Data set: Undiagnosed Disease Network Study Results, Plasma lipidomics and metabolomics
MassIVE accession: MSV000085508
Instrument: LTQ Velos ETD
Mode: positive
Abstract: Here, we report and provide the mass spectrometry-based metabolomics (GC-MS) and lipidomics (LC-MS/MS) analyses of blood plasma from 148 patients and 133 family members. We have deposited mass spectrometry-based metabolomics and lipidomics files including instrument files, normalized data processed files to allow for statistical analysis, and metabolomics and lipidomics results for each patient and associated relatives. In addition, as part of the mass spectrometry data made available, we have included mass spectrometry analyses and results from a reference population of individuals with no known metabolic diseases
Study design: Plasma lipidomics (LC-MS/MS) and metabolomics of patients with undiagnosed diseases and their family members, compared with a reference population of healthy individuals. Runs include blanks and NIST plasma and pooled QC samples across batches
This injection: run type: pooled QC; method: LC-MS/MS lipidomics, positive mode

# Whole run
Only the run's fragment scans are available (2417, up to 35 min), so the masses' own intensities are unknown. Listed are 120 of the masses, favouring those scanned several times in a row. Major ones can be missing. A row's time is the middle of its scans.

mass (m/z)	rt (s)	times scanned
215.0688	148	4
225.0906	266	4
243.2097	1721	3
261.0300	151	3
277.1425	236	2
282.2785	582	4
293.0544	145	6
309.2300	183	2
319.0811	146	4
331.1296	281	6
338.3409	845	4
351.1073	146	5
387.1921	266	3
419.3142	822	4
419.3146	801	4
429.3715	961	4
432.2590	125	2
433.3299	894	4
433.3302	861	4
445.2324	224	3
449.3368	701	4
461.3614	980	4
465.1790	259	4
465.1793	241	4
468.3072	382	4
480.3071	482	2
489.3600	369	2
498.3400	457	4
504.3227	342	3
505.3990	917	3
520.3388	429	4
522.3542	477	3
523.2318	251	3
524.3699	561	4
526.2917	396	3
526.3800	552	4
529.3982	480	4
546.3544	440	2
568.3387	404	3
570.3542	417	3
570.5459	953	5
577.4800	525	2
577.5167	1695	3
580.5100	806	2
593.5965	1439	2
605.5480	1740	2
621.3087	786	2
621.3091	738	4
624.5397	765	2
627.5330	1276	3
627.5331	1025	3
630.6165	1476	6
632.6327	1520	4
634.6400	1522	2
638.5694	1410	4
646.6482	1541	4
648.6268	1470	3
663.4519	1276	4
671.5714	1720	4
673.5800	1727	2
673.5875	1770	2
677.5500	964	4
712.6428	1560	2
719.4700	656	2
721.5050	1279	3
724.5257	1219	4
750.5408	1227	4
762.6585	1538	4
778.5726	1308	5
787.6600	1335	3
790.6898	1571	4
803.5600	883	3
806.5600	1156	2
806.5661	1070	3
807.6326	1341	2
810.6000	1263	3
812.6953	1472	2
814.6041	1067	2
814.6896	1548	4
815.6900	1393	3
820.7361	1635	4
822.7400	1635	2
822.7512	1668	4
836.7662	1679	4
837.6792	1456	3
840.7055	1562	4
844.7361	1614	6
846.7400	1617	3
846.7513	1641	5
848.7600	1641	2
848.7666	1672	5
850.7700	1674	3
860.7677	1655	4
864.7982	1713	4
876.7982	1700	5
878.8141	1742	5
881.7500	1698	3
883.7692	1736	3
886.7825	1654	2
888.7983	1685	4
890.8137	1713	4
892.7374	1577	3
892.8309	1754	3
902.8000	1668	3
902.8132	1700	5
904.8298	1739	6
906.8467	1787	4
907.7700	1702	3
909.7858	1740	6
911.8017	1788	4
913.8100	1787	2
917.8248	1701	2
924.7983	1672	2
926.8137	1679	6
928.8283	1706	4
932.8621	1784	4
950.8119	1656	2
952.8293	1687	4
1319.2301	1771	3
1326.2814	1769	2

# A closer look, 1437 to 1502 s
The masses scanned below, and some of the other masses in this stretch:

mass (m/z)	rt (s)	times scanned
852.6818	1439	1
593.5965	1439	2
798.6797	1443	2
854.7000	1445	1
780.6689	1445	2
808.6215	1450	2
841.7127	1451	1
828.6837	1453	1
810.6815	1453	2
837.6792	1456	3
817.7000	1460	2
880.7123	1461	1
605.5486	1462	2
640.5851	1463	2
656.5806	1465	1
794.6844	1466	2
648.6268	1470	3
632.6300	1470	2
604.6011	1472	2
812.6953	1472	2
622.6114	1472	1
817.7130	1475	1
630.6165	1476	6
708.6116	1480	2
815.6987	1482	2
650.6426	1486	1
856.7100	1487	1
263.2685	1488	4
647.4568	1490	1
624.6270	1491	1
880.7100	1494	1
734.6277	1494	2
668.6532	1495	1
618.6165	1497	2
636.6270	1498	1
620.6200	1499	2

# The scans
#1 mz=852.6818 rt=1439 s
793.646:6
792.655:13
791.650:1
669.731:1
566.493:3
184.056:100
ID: Tentative composition C50H95NO7P+. A better scan would help confirm this.

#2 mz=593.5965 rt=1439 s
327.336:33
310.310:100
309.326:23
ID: Likely CCCCCCCCCCCCCCCCCC(=O)NCCNC(=O)CCCCCCCCCCCCCCCCC or a close isomer (C38H76N2O2, [M+H]+). Estimated probability 0.75. Likely class: Fatty Acyls.

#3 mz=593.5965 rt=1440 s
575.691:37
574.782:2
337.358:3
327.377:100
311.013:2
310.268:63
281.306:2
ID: Composition C38H77N2O2+; not identified further. A better scan would help confirm this. Much of the strong signal is not assigned to this ion.

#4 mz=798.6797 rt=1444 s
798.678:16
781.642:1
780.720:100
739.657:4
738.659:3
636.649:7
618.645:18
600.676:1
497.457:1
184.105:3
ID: Composition C47H92NO8+; not identified further. A better scan would help confirm this. Much of the strong signal is not assigned to this ion.

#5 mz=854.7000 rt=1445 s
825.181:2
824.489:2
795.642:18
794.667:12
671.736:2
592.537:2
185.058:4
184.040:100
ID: Tentative composition C50H97NO7P+. A better scan would help confirm this.

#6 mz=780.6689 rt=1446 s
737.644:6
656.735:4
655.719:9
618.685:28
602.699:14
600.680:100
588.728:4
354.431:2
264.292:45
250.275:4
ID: Composition C47H90NO7+; not identified further. A better scan would help confirm this.

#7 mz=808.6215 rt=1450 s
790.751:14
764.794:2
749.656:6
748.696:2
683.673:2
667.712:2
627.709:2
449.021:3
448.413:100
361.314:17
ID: Composition C47H87NO7P+; not identified further. Estimated probability 0.97. Likely class: Glycerophospholipids. A better scan would help confirm this.

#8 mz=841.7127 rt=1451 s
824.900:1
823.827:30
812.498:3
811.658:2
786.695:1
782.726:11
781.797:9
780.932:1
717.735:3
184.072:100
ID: SM 44:2;O2, C49H97N2O6P, [M+H]+; sphingomyelin by its class-specific fragments.

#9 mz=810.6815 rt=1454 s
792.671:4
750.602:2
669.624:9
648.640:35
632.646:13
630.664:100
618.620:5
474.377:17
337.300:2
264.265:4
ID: Tentatively the lipid HexCer 42:2;O2 (C48H91NO8, [M+H]+). A better scan would help confirm this. Estimated probability 0.66.

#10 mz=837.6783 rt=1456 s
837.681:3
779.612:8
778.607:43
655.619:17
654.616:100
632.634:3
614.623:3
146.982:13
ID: C47H95N2NaO6P+; most likely C47H95N2O6P as [M+Na]+. No structure assigned. Estimated probability 0.99. Likely class: Sphingolipids.

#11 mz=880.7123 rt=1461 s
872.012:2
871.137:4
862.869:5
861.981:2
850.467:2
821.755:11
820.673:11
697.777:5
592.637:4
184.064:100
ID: Tentative composition C52H99NO7P+. A better scan would help confirm this. Estimated probability 0.78.

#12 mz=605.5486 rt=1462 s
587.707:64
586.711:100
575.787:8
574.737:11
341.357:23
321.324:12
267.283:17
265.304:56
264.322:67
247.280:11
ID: Composition C39H73O4+; not identified further. A better scan would help confirm this.

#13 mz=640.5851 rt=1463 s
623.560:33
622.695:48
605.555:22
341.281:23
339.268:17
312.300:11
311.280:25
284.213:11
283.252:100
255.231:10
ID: Neutral losses: NH3 to 623.560. Tentative composition C39H78NO5+.

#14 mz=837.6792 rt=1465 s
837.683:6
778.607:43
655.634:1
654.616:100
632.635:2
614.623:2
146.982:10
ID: Neutral losses: C3H9N to 778.607. Likely the lipid SM 42:1;O2 (C47H95N2O6P, [M+Na]+). Estimated probability 0.83.

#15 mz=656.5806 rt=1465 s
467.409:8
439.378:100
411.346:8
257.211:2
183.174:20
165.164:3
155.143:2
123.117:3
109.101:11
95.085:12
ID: Lipid: TG 36:0 (C39H74O6, [M+NH4]+). Only the total of carbons and double bonds is known.

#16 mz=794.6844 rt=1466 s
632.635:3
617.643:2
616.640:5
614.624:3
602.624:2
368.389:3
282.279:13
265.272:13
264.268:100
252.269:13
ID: C48H92NO7+; most likely C48H93NO8 as [M+H-H2O]+. No structure assigned. Estimated probability 0.99. Likely class: Sphingolipids.

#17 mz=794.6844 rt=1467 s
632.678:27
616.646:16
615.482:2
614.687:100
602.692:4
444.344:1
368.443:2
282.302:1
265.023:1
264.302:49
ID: Tentative composition C48H92NO7+. A better scan would help confirm this.

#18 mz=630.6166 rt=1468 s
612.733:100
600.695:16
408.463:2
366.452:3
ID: Likely inorganic or metal-containing ion. A better scan would help confirm this. Estimated probability 0.78.

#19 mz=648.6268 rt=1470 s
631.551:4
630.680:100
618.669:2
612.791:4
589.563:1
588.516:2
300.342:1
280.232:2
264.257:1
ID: Composition C42H82NO3+; not identified further. A better scan would help confirm this. Much of the strong signal is not assigned to this ion.

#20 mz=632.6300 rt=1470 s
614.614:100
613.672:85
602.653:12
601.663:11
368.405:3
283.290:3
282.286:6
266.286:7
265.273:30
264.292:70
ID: Composition C42H82NO2+; not identified further. A better scan would help confirm this. Much of the strong signal is not assigned to this ion.

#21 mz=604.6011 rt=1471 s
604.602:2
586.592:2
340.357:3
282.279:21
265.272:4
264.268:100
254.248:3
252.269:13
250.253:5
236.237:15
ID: The fragments point to ceramide: Cer 18:1;O2/22:0, C40H79NO3, [M+H-H2O]+.

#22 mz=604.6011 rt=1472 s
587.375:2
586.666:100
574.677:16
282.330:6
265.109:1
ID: Tentative composition C40H78NO2+. A better scan would help confirm this. Much of the strong signal is not assigned to this ion.

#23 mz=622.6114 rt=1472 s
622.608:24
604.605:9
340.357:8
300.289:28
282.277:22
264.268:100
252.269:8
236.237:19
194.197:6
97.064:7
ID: Elutes with scan 21, and the two masses fit one molecule, C40H79NO3, as [M+H-H2O]+ there and [M+H]+ here. Cer 18:1;O2/22:0, C40H79NO3, [M+H]+; ceramide by its class-specific fragments.

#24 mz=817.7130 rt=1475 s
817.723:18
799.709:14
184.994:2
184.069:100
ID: Composition C47H98N2O6P+; not identified further.

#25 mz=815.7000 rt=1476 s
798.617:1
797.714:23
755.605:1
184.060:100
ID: Tentative composition C47H96N2O6P+. A better scan would help confirm this.

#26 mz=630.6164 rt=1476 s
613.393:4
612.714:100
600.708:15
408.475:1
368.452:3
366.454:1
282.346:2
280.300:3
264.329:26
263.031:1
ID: Composition C42H80NO2+; not identified further. A better scan would help confirm this. Much of the strong signal is not assigned to this ion.

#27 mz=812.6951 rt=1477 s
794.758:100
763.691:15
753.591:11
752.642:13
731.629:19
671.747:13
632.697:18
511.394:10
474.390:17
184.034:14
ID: Tentative composition C48H94NO8+.

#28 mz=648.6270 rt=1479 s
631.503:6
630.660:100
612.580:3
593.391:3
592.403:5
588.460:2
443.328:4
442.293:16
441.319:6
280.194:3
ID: Tentative composition C42H82NO3+. A better scan would help confirm this.

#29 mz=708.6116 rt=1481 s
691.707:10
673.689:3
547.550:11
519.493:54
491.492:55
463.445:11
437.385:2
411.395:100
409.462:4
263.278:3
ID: Composition C43H82NO6+; not identified further. A better scan would help confirm this.

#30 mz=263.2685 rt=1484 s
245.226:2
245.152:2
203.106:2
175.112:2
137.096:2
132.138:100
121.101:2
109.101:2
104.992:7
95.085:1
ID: Tentative composition C14H35N2O2+. Estimated probability 0.74.

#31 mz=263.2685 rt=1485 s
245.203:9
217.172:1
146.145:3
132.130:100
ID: Tentative composition C14H35N2O2+. A better scan would help confirm this. Much of the strong signal is not assigned to this ion.

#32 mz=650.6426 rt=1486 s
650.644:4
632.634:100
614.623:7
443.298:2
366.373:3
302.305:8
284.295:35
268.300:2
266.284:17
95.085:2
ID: Neutral losses: H2O to 632.634. Tentatively the lipid Cer 42:1;O2 (C42H83NO3, [M+H]+). Estimated probability 0.67.

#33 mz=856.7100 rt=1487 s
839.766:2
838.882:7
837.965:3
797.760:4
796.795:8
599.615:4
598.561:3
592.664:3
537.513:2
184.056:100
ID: Tentative composition C50H99NO7P+. A better scan would help confirm this. Much of the strong signal is not assigned to this ion.

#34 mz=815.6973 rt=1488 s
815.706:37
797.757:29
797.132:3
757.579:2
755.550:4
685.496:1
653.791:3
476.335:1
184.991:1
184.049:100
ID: Tentatively the lipid SM 42:1;O2 (C47H95N2O6P, [M+H]+). Estimated probability 0.60.

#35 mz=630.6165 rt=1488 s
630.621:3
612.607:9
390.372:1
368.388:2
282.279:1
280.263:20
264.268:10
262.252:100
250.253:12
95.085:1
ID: Tentatively the lipid Cer 42:2;O2 (C42H81NO3, [M+H-H2O]+). Estimated probability 0.65.

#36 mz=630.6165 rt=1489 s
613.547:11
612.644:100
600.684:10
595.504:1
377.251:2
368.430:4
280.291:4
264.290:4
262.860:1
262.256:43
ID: Composition C42H80NO2+; not identified further. A better scan would help confirm this. Much of the strong signal is not assigned to this ion.

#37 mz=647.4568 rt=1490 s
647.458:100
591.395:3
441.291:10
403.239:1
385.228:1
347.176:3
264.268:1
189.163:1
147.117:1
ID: C42H64O3P+; most likely C42H63O3P as [M+H]+. No structure assigned. Estimated probability 0.96. Likely class: Benzene and substituted derivatives.
Possible structures for C42H63O3P [M+H]+ (probability):
  Irgafos 168, CC(C)(C)c1ccc(OP(Oc2ccc(C(C)(C)C)cc2C(C)(C)C)Oc2ccc(C(C)(C)C)cc2C(C)(C)C)c(C(C)(C)C)c1 0.42
  tris(3,5-ditert-butylphenyl) phosphite, CC(C)(C)c1cc(OP(Oc2cc(C(C)(C)C)cc(C(C)(C)C)c2)Oc2cc(C(C)(C)C)cc(C(C)(C)C)c2)cc(C(C)(C)C)c1 0.03
  something else 0.55

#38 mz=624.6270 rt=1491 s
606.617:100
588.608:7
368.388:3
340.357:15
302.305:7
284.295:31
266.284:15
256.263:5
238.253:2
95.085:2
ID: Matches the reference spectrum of Cer 40:0;O2: C40H81NO3, ion [M+H]+. Sum composition; the individual chains are not resolved. Belongs to ceramide.

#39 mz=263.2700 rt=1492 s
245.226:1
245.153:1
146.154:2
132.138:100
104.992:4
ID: Tentative composition C14H35N2O2+. Estimated probability 0.74.

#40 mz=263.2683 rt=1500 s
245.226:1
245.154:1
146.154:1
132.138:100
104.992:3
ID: Tentative composition C14H35N2O2+. Estimated probability 0.74.

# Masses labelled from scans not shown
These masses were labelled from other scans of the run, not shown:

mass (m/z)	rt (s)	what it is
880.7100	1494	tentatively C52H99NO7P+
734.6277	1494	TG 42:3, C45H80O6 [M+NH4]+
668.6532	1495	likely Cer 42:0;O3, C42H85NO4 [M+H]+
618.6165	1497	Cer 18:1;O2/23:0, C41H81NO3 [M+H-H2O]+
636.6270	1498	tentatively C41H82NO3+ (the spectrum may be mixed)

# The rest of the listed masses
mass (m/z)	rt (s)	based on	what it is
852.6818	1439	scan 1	tentatively C50H95NO7P+
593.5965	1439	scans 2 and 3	likely CCCCCCCCCCCCCCCCCC(=O)NCCNC(=O)CCCCCCCCCCCCCCCCC or an isomer, C38H76N2O2 [M+H]+, usually a lab contaminant
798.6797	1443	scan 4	probably C47H92NO8+ (the spectrum may be mixed)
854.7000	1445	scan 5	tentatively C50H97NO7P+
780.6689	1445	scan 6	probably C47H90NO7+
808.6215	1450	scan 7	probably C47H87NO7P+
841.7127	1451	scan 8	SM 44:2;O2, C49H97N2O6P [M+H]+
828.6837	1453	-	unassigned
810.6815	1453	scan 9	tentatively HexCer 42:2;O2, C48H91NO8 [M+H]+
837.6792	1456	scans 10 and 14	likely SM 42:1;O2, C47H95N2O6P [M+Na]+
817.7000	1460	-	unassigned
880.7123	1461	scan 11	tentatively C52H99NO7P+
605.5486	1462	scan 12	probably C39H73O4+
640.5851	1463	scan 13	tentatively C39H78NO5+
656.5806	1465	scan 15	TG 36:0, C39H74O6 [M+NH4]+
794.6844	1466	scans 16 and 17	probably C48H93NO8 [M+H-H2O]+
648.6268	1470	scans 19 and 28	probably C42H82NO3+ (the spectrum may be mixed)
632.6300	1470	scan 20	probably C42H82NO2+ (the spectrum may be mixed)
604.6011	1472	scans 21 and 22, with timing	probably [M+H-H2O]+ of the molecule that gives 622.6114 (Cer 18:1;O2/22:0)
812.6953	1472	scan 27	tentatively C48H94NO8+
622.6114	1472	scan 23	Cer 18:1;O2/22:0, C40H79NO3 [M+H]+
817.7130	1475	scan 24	probably C47H98N2O6P+
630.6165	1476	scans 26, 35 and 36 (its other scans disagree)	tentatively Cer 42:2;O2, C42H81NO3 [M+H-H2O]+
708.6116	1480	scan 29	probably C43H82NO6+
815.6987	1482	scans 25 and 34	tentatively SM 42:1;O2, C47H95N2O6P [M+H]+
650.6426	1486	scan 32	tentatively Cer 42:1;O2, C42H83NO3 [M+H]+
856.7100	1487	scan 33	tentatively C50H99NO7P+ (the spectrum may be mixed)
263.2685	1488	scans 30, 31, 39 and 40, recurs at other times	tentatively C14H35N2O2+ (perhaps background, or a peak's tail)
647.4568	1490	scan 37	probably C42H63O3P [M+H]+
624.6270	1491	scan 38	putatively Cer 40:0;O2, C40H81NO3 [M+H]+
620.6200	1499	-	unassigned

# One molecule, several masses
- At 1472 s, 2 masses probably come from one molecule, Cer 18:1;O2/22:0 (C40H79NO3): 622.6114 [M+H]+ and 604.6011 [M+H-H2O]+.